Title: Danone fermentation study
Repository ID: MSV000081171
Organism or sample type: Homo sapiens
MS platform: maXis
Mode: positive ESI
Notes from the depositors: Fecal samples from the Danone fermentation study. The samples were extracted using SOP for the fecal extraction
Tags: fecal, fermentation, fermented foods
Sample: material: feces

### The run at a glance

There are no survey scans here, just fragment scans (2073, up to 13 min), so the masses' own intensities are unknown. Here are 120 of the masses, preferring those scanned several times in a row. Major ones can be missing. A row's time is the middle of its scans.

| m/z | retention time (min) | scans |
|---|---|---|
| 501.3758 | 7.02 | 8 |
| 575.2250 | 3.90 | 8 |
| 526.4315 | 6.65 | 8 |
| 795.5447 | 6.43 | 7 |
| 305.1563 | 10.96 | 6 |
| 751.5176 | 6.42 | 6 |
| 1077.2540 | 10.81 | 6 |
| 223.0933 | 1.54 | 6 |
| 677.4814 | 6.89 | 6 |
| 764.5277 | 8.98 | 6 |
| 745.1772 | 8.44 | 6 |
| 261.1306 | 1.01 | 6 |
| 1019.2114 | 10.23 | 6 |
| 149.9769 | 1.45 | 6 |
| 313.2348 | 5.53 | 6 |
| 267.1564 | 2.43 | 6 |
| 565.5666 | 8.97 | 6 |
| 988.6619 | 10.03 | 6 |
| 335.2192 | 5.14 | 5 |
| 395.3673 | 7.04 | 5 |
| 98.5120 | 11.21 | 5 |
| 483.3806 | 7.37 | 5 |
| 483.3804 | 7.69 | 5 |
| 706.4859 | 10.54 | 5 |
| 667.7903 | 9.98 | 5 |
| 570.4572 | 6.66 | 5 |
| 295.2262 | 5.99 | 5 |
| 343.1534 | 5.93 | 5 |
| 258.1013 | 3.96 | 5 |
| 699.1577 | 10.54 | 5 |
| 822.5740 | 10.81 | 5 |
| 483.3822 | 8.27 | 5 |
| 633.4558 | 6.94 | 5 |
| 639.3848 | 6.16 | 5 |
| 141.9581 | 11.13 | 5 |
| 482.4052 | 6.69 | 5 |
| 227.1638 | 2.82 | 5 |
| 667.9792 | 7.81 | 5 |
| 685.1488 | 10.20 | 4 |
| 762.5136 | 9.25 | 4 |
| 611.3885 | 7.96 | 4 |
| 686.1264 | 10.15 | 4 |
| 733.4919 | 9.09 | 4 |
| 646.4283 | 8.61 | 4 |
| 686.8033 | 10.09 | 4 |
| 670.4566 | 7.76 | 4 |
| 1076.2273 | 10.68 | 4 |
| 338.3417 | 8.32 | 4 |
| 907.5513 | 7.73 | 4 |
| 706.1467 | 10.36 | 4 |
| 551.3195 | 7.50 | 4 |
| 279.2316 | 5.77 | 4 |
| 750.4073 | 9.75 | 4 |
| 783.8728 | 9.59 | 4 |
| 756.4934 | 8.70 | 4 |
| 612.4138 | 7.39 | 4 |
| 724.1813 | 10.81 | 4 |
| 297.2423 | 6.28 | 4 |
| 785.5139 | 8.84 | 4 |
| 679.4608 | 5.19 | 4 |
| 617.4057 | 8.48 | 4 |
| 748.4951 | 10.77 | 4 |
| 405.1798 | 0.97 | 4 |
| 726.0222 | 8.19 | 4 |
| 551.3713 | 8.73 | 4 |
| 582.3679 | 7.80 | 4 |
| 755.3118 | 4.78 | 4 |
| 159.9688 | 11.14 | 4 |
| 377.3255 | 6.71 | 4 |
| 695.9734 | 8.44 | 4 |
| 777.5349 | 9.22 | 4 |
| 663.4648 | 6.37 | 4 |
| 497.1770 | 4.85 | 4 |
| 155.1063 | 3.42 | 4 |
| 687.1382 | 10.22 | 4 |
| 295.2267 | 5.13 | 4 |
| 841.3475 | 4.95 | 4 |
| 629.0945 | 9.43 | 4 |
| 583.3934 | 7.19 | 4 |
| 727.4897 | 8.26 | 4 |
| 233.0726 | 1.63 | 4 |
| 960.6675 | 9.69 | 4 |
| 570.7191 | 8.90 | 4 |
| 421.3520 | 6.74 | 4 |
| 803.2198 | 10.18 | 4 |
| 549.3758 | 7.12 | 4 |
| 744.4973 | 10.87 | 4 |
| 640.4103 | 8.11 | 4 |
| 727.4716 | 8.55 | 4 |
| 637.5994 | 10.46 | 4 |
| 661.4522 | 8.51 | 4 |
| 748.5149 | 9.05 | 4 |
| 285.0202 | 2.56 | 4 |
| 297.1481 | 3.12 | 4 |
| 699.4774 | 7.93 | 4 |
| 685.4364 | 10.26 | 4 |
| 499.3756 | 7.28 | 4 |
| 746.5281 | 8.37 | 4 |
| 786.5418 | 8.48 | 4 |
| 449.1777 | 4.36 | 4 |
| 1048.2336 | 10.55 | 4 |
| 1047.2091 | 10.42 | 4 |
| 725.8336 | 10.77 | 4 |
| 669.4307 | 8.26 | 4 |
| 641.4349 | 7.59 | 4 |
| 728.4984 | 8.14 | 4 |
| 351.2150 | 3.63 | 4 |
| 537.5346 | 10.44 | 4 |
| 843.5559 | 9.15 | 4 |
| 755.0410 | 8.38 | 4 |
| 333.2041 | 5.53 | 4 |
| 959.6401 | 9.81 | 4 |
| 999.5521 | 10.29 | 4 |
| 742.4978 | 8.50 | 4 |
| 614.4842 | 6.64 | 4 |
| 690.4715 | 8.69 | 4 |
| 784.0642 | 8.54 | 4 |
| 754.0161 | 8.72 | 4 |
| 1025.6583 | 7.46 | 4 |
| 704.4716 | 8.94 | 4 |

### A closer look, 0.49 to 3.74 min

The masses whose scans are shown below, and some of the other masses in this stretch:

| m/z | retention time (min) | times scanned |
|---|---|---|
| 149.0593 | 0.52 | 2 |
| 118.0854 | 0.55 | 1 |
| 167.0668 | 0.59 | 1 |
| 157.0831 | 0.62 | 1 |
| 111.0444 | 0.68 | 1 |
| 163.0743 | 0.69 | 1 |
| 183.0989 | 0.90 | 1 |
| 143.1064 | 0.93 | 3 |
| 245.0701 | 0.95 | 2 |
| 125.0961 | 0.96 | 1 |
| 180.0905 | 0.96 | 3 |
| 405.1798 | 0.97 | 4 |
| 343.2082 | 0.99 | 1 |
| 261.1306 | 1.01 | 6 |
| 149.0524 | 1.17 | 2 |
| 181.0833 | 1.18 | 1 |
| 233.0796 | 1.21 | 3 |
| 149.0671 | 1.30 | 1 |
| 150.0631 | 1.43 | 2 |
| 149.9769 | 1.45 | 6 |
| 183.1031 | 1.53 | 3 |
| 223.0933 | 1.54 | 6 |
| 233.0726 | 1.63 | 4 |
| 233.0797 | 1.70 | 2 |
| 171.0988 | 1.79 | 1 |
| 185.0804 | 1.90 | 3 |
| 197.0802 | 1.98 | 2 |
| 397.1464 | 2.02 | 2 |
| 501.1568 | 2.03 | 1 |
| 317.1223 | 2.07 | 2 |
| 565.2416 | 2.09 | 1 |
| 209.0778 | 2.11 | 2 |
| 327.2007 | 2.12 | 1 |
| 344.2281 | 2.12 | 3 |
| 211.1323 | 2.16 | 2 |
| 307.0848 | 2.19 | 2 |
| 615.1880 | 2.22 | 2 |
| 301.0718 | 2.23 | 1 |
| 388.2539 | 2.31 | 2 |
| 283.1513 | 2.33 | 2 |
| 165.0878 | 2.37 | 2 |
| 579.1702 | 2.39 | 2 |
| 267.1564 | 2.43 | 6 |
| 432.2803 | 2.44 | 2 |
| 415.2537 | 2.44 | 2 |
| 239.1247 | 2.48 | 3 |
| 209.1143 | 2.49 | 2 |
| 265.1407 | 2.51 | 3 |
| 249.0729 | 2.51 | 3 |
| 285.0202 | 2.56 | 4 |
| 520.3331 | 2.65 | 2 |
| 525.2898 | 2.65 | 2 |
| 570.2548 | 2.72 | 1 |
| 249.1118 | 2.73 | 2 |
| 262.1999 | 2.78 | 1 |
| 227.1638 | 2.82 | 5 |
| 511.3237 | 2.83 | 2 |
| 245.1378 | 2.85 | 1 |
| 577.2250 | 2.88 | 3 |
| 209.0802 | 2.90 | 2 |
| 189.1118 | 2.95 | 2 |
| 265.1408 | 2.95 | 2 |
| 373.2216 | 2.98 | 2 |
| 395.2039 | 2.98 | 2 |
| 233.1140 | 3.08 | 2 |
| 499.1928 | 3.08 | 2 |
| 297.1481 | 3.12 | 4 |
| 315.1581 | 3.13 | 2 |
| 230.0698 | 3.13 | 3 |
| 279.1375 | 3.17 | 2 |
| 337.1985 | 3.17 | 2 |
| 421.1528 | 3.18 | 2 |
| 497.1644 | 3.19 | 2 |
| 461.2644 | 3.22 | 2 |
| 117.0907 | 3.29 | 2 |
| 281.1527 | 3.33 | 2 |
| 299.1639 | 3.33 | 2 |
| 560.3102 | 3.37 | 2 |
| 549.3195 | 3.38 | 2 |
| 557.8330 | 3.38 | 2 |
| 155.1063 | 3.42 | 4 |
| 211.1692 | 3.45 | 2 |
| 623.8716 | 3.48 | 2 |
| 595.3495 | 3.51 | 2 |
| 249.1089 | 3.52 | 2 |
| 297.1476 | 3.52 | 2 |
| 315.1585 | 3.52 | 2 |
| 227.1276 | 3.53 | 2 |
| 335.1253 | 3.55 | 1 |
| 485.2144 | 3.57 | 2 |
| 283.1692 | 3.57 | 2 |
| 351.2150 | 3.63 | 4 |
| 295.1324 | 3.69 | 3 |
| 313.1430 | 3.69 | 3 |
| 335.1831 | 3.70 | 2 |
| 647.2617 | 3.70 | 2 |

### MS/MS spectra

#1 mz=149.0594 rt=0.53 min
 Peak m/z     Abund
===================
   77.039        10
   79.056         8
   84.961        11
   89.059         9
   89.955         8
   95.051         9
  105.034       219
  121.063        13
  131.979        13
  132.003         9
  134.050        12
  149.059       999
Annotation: Likely formula C9H8O2 ([M+H]+, ion C9H9O2+).

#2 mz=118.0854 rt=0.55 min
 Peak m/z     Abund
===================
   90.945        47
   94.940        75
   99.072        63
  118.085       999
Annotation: Best ion formula, uncertain: C5H12NO2+. This ion alone may not settle the call.

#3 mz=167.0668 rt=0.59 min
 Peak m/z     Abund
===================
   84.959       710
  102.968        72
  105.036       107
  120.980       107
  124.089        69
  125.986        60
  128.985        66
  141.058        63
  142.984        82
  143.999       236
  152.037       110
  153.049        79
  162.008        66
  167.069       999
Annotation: Likely inorganic or metal-containing ion. A better scan would help confirm this. Confidence 0.62.

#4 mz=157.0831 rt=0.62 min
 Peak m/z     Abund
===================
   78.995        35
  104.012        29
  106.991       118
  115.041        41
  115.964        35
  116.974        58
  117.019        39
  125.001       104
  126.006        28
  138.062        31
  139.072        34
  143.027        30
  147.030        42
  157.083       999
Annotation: Best ion formula, uncertain: C6H14NaO3+. This spectrum alone may not be enough to confirm it.

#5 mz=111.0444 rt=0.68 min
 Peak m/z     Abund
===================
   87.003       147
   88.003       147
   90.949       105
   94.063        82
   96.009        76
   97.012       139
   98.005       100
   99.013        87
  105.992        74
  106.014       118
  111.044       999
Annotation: Best ion formula, uncertain: C6H7O2+. A better scan would help confirm this.

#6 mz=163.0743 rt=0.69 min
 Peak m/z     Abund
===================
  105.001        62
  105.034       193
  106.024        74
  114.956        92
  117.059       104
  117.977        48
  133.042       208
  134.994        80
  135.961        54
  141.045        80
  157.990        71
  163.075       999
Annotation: Best ion formula, uncertain: C10H11O2+. A better scan would help confirm this.

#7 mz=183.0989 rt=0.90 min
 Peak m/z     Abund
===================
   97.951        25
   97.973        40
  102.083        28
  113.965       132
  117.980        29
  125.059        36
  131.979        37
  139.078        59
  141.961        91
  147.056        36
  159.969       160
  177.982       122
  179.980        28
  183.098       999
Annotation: Likely inorganic or metal-containing ion. A better scan would help confirm this. Confidence 0.78.

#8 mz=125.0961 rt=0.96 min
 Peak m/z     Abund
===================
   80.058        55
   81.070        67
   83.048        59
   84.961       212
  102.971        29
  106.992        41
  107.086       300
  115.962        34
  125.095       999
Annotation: Likely formula C8H12O ([M+H]+, ion C8H13O+). A better scan would help confirm this. Confidence 0.80.
Candidates for C8H12O [M+H]+, with the chance of each: 0.04 3-propan-2-ylidenecyclopentan-1-one, CC(C)=C1CCC(=O)C1; 0.04 3,5-Dimethyl-2-cyclohexen-1-one, CC1=CC(=O)CC(C)C1; 0.04 2,4-dimethylcyclohex-2-en-1-one, CC1=CC(C)CCC1=O; 0.03 1-(5-methylcyclopenten-1-yl)ethanone, CC(=O)C1=CCCC1C; 0.03 2,3-Dimethyl-2-cyclohexen-1-one, CC1=C(C)C(=O)CCC1; 0.82 none of these
Assigned peaks: m/z 81.070 C6H9+; m/z 83.048 C5H7O+; m/z 107.086 C8H11+; m/z 125.095 C8H13O+ (precursor)

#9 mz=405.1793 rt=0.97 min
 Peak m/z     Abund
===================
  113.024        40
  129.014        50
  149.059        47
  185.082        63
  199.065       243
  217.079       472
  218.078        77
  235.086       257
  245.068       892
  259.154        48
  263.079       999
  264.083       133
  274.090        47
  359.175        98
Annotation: Best ion formula, uncertain: C24H25N2O4+. A better scan would help confirm this.

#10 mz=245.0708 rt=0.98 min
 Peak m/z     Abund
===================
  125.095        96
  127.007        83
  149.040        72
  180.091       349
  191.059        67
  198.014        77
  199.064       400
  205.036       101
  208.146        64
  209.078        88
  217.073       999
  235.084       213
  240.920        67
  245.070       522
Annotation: Likely metal adduct ion. A better scan would help confirm this. Confidence 0.76.

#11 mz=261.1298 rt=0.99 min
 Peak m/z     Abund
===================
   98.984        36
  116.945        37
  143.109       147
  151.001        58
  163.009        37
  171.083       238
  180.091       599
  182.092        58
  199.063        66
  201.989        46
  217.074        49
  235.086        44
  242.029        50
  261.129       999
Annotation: Best ion formula, uncertain: C10H22NaO6+. This ion alone may not settle the call.

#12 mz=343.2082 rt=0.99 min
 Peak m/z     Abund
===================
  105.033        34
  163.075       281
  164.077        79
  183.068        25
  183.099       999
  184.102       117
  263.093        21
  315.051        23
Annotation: The ion is C16H32NaO6+. A better scan would help confirm this. Confidence 0.96.
Assigned peaks: m/z 163.075 C10H11O2+; m/z 183.099 C8H16NaO3+

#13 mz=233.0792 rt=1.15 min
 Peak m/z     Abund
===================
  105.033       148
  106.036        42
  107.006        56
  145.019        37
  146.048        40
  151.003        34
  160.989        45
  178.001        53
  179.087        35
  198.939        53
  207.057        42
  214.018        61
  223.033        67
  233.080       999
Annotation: Best ion formula, uncertain: C13H13O4+. A better scan would help confirm this.

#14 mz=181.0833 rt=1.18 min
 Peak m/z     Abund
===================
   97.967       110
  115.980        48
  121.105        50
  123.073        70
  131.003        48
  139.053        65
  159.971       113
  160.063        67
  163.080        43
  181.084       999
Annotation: Best ion formula, uncertain: C8H14NaO3+. This ion alone may not settle the call.

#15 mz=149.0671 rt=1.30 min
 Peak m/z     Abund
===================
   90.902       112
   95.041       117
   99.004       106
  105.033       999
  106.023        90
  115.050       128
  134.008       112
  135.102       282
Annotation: No confident match or formula.

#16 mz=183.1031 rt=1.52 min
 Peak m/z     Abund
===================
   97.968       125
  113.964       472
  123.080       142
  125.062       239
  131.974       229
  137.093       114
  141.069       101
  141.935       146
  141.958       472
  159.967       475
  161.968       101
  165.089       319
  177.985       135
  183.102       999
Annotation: Likely inorganic or metal-containing ion. A better scan would help confirm this. Confidence 0.78.

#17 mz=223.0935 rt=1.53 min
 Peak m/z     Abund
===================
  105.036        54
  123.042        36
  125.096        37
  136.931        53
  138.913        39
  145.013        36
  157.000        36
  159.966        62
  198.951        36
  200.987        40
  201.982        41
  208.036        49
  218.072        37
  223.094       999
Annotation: Best ion formula, uncertain: C10H16NaO4+. A better scan would help confirm this.

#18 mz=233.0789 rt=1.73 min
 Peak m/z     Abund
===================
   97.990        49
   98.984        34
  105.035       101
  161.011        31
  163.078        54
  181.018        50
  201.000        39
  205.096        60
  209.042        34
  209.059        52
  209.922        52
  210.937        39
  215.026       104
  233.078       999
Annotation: The ion is C11H14NaO4+. This ion alone may not settle the call.

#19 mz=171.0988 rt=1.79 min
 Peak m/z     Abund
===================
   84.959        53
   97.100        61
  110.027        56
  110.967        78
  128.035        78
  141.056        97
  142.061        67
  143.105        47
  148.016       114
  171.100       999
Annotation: Best ion formula, uncertain: C7H16NaO3+. A better scan would help confirm this.

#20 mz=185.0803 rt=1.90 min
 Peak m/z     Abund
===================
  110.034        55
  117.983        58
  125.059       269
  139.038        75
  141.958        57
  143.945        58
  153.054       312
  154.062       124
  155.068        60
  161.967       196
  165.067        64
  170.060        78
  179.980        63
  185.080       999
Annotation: The ion is C9H13O4+.

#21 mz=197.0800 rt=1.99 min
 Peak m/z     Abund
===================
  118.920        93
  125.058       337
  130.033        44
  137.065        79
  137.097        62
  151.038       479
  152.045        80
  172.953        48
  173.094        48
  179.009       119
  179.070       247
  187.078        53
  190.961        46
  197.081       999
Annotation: The ion is C10H13O4+. A better scan would help confirm this.

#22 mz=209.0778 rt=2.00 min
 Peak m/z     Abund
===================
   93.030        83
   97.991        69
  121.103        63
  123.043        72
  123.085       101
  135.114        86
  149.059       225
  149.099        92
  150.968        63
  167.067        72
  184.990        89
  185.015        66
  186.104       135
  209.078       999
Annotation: Best ion formula, uncertain: C9H14NaO4+. A better scan would help confirm this.

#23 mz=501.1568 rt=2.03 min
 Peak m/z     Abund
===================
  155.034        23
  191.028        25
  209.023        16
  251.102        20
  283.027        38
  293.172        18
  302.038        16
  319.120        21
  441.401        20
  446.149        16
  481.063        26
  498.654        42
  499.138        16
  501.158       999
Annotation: Best ion formula, uncertain: C20H30NaO13+. A better scan would help confirm this.

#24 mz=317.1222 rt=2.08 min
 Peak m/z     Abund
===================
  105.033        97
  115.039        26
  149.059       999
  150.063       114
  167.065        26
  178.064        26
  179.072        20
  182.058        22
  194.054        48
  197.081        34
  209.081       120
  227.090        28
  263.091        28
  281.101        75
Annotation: Likely formula C14H20O8 ([M+H]+, ion C14H21O8+). Confidence 0.82.
Assigned peaks: m/z 105.033 C7H5O+; m/z 149.059 C9H9O2+; m/z 209.081 C11H13O4+; m/z 281.101 C14H17O6+

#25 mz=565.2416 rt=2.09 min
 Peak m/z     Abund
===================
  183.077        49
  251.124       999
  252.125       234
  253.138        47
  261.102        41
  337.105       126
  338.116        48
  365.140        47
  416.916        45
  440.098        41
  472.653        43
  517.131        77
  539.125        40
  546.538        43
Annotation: Best ion formula, uncertain: C30H38NaO9+. A better scan would help confirm this. Confidence 0.77.
Candidates for C30H38O9 [M+Na]+, with the chance of each: 0.16 7-Deacetoxy-7-Oxokhivorin, CC(=O)OC1CC(OC(C)=O)C2(C)C(CC(=O)C3(C)C2CCC2(C)C(c4ccoc4)OC(=O)C4OC423)C1(C)C; 0.84 none of these
Assigned peaks: m/z 251.124 C12H20NaO4+

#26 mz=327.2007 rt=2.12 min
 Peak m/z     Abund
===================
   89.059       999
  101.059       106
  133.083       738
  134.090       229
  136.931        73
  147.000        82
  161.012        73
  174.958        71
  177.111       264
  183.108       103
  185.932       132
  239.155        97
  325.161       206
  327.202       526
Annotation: heptaethylene glycol, OCCOCCOCCOCCOCCOCCOCCO; C14H30O8, [M+H]+. No standard was run.

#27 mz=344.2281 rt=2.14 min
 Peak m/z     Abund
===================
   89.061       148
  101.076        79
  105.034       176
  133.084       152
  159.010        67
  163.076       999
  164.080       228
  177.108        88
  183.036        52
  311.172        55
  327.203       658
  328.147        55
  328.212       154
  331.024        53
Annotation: Comes out with scan 26, and the two masses fit one molecule, C14H30O8, as [M+H]+ there and [M+NH4]+ here. [M+NH4]+ of C14H30O8; best candidate, uncertain: heptaethylene glycol, OCCOCCOCCOCCOCCOCCOCCO. A better scan would help confirm this. Confidence 0.52.
Candidates for C14H30O8 [M+NH4]+, with the chance of each: 0.52 heptaethylene glycol, OCCOCCOCCOCCOCCOCCOCCO; 0.48 none of these
Assigned peaks: m/z 105.034 C7H5O+; m/z 163.076 C10H11O2+; m/z 327.203 C14H31O8+

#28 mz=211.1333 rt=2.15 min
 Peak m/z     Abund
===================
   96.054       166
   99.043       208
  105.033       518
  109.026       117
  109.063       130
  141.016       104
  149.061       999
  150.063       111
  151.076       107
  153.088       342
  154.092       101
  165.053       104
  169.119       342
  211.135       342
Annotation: Likely formula C12H18O3 ([M+H]+, ion C12H19O3+). A better scan would help confirm this. Confidence 0.89.
Assigned peaks: m/z 99.043 C5H7O2+; m/z 105.033 C7H5O+; m/z 149.061 C9H9O2+; m/z 211.135 C12H19O3+ (precursor)

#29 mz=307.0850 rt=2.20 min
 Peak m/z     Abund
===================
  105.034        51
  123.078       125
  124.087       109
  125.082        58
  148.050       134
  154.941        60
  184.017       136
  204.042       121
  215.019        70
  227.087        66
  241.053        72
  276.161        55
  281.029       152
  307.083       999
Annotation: By mass alone: 125.082 C5H9N4+.

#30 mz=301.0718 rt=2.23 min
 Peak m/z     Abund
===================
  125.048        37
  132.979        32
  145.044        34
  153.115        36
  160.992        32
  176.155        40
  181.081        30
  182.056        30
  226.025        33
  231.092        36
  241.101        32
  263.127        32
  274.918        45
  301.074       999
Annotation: Best ion formula, uncertain: C16H14ClN2O2+. A better scan would help confirm this.

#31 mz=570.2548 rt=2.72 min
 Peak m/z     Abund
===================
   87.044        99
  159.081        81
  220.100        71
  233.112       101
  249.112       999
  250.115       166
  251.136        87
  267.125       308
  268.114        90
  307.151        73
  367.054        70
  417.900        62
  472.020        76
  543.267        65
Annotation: The ion is C27H40NO12+. Confidence 0.99.
Assigned peaks: m/z 87.044 C4H7O2+; m/z 159.081 C11H11O+; m/z 249.112 C14H17O4+; m/z 267.125 C17H17NO2+•

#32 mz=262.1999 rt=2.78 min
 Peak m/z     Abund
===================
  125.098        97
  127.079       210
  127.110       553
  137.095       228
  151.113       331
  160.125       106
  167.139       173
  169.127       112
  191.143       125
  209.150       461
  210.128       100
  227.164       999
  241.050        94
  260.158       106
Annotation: Best ion formula, uncertain: C13H28NO4+. A better scan would help confirm this.

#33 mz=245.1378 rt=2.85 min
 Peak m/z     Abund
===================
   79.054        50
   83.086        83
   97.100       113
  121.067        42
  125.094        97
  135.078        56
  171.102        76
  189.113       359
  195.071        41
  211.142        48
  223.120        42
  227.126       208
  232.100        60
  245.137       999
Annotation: The ion is C12H21O5+. Confidence 0.95.
Assigned peaks: m/z 79.054 C6H7+; m/z 83.086 C6H11+; m/z 171.102 C9H15O3+; m/z 189.113 C9H17O4+; m/z 227.126 C12H19O4+; m/z 245.137 C12H21O5+ (precursor)

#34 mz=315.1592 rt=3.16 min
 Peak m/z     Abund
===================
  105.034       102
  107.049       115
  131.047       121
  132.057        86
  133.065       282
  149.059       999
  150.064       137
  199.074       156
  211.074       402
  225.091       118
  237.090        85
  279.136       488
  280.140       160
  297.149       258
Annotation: The ion is C19H23O4+. Confidence 1.00.
Assigned peaks: m/z 105.034 C7H5O+; m/z 107.049 C7H7O+; m/z 133.065 C9H9O+; m/z 149.059 C9H9O2+; m/z 211.074 C14H11O2+; m/z 225.091 C15H13O2+; m/z 237.090 C16H13O2+; m/z 279.136 C19H19O2+; m/z 297.149 C19H21O3+

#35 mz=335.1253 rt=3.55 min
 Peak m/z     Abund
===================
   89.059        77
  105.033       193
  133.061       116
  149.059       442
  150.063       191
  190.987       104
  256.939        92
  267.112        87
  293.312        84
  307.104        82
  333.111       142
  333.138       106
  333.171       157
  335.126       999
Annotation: The ion is C19H20NaO4+. This ion alone may not settle the call.

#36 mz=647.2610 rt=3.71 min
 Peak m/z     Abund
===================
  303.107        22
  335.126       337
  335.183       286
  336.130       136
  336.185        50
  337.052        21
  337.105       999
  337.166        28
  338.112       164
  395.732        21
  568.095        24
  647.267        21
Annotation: Best ion formula, uncertain: C38H40NaO8+. Confidence 0.83.
Assigned peaks: m/z 338.112 C18H19NaO5+•; m/z 647.267 C38H40NaO8+ (precursor)

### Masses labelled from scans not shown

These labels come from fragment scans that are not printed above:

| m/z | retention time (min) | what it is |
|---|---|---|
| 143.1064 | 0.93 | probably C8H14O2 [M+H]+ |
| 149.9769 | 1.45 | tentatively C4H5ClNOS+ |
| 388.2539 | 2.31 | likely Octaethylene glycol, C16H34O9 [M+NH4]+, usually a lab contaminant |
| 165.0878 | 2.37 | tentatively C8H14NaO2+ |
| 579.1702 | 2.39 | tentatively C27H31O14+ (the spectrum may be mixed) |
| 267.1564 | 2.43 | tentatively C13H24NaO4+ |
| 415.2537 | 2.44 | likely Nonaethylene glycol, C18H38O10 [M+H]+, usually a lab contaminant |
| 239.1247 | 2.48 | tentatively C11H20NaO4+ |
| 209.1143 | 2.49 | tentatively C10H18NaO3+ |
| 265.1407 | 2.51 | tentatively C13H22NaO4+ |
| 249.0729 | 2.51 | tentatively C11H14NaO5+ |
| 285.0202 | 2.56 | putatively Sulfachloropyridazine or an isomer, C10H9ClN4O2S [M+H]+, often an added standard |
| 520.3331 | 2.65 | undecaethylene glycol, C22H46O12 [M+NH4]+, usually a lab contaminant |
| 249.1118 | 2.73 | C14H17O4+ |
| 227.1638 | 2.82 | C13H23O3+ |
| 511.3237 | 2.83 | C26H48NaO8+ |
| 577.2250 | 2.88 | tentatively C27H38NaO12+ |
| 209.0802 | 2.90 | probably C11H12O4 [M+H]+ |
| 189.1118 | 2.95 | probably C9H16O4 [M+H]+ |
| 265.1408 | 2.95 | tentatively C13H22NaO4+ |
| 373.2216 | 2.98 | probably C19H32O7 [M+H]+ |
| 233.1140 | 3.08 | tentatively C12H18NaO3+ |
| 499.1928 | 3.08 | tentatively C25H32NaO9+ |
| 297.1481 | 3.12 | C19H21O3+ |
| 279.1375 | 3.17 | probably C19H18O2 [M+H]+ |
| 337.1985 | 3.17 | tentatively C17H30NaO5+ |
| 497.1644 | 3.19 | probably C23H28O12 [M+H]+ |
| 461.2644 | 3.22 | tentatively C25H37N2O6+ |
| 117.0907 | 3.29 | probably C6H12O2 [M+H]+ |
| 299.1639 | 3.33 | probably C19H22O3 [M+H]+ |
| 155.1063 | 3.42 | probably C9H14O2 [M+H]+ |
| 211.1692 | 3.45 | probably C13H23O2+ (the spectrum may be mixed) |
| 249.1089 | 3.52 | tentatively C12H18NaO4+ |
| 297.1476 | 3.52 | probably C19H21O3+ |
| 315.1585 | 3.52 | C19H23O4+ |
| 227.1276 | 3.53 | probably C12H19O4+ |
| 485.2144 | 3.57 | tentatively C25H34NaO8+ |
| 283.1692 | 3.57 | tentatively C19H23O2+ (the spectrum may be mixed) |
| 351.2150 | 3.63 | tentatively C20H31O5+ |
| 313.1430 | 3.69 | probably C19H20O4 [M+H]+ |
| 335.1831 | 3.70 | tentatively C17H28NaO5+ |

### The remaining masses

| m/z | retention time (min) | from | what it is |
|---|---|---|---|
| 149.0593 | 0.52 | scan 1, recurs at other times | probably C9H8O2 [M+H]+ (perhaps background, or a peak's tail) |
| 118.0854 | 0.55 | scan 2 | tentatively C5H12NO2+ |
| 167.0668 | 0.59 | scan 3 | probably an inorganic or metal-containing ion |
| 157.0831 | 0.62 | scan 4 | tentatively C6H14NaO3+ |
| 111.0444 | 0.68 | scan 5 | tentatively C6H7O2+ |
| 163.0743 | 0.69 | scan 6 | tentatively C10H11O2+ |
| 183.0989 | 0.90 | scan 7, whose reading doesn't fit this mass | unlabelled |
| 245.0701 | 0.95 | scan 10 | probably a metal adduct ion |
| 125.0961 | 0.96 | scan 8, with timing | probably [M+H-H2O]+ of the molecule that gives 143.1064 (C8H14O2) |
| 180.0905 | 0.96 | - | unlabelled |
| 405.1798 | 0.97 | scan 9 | tentatively C24H25N2O4+ |
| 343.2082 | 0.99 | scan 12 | probably C16H32NaO6+ |
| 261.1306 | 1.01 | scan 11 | tentatively C10H22NaO6+ |
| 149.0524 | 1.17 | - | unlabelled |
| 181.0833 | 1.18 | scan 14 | tentatively C8H14NaO3+ |
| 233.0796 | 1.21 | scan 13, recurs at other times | tentatively C13H13O4+ (perhaps background, or a peak's tail) |
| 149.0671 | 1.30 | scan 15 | unlabelled |
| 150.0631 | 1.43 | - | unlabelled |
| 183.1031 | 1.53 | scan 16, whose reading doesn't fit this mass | unlabelled |
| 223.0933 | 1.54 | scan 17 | tentatively C10H16NaO4+ |
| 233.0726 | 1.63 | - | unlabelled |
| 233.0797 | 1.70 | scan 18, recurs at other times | probably C11H14NaO4+ (perhaps background, or a peak's tail) |
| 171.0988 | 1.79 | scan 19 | tentatively C7H16NaO3+ |
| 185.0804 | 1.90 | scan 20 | probably C9H13O4+ |
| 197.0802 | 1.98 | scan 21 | probably C10H13O4+ |
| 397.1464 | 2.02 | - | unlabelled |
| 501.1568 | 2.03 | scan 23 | tentatively C20H30NaO13+ |
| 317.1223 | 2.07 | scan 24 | probably C14H20O8 [M+H]+ |
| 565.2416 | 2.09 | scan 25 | tentatively C30H38NaO9+ |
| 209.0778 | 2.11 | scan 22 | tentatively C9H14NaO4+ |
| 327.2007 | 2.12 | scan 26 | likely heptaethylene glycol, C14H30O8 [M+H]+, usually a lab contaminant |
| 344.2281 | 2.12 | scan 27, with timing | probably [M+NH4]+ of the molecule that gives 327.2007 (likely heptaethylene glycol), usually a lab contaminant |
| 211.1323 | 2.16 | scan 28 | probably C12H18O3 [M+H]+ |
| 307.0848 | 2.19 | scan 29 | unlabelled |
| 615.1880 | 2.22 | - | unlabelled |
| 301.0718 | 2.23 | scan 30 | tentatively C16H14ClN2O2+ |
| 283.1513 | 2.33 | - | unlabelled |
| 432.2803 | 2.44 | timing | probably [M+NH4]+ of the molecule that gives 415.2537 (likely Nonaethylene glycol), usually a lab contaminant |
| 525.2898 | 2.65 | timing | probably [M+Na]+ of the molecule that gives 520.3331 (undecaethylene glycol), usually a lab contaminant |
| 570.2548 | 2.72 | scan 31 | C27H40NO12+ |
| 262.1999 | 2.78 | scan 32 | tentatively C13H28NO4+ |
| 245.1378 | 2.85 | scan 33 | C12H21O5+ |
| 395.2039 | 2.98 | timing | probably [M+Na]+ of the molecule that gives 373.2216 (C19H32O7) |
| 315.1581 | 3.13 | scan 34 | C19H23O4+ |
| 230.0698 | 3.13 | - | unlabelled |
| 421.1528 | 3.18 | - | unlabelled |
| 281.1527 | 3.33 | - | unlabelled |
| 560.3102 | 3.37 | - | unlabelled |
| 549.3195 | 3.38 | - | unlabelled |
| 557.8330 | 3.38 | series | probably a PEG-type polymer or detergent, one of a series 44.026 Da apart in neutral mass |
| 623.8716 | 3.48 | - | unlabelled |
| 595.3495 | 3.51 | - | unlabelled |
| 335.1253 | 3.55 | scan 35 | probably C19H20NaO4+ |
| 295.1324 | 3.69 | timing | probably [M+H-H2O]+ of the molecule that gives 313.1430 (C19H20O4) |
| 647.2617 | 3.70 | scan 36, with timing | probably [2M+Na]+ of the molecule that gives 313.1430 (C19H20O4) |

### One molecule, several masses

- At 0.93 min, 2 masses probably come from one molecule, C8H14O2: 143.1064 [M+H]+ and 125.0961 [M+H-H2O]+.
- At 2.12 min, 2 masses probably come from one molecule, likely heptaethylene glycol (C14H30O8), usually a lab contaminant: 327.2007 [M+H]+ and 344.2281 [M+NH4]+.
- At 2.44 min, 2 masses probably come from one molecule, likely Nonaethylene glycol (C18H38O10), usually a lab contaminant: 415.2537 [M+H]+ and 432.2803 [M+NH4]+.
- At 2.65 min, 2 masses probably come from one molecule, undecaethylene glycol (C22H46O12), usually a lab contaminant: 520.3331 [M+NH4]+ and 525.2898 [M+Na]+.
- At 2.98 min, 2 masses probably come from one molecule, C19H32O7: 373.2216 [M+H]+ and 395.2039 [M+Na]+.
- At 3.69 min, 3 masses probably come from one molecule, C19H20O4: 313.1430 [M+H]+, 295.1324 [M+H-H2O]+ and 647.2617 [2M+Na]+.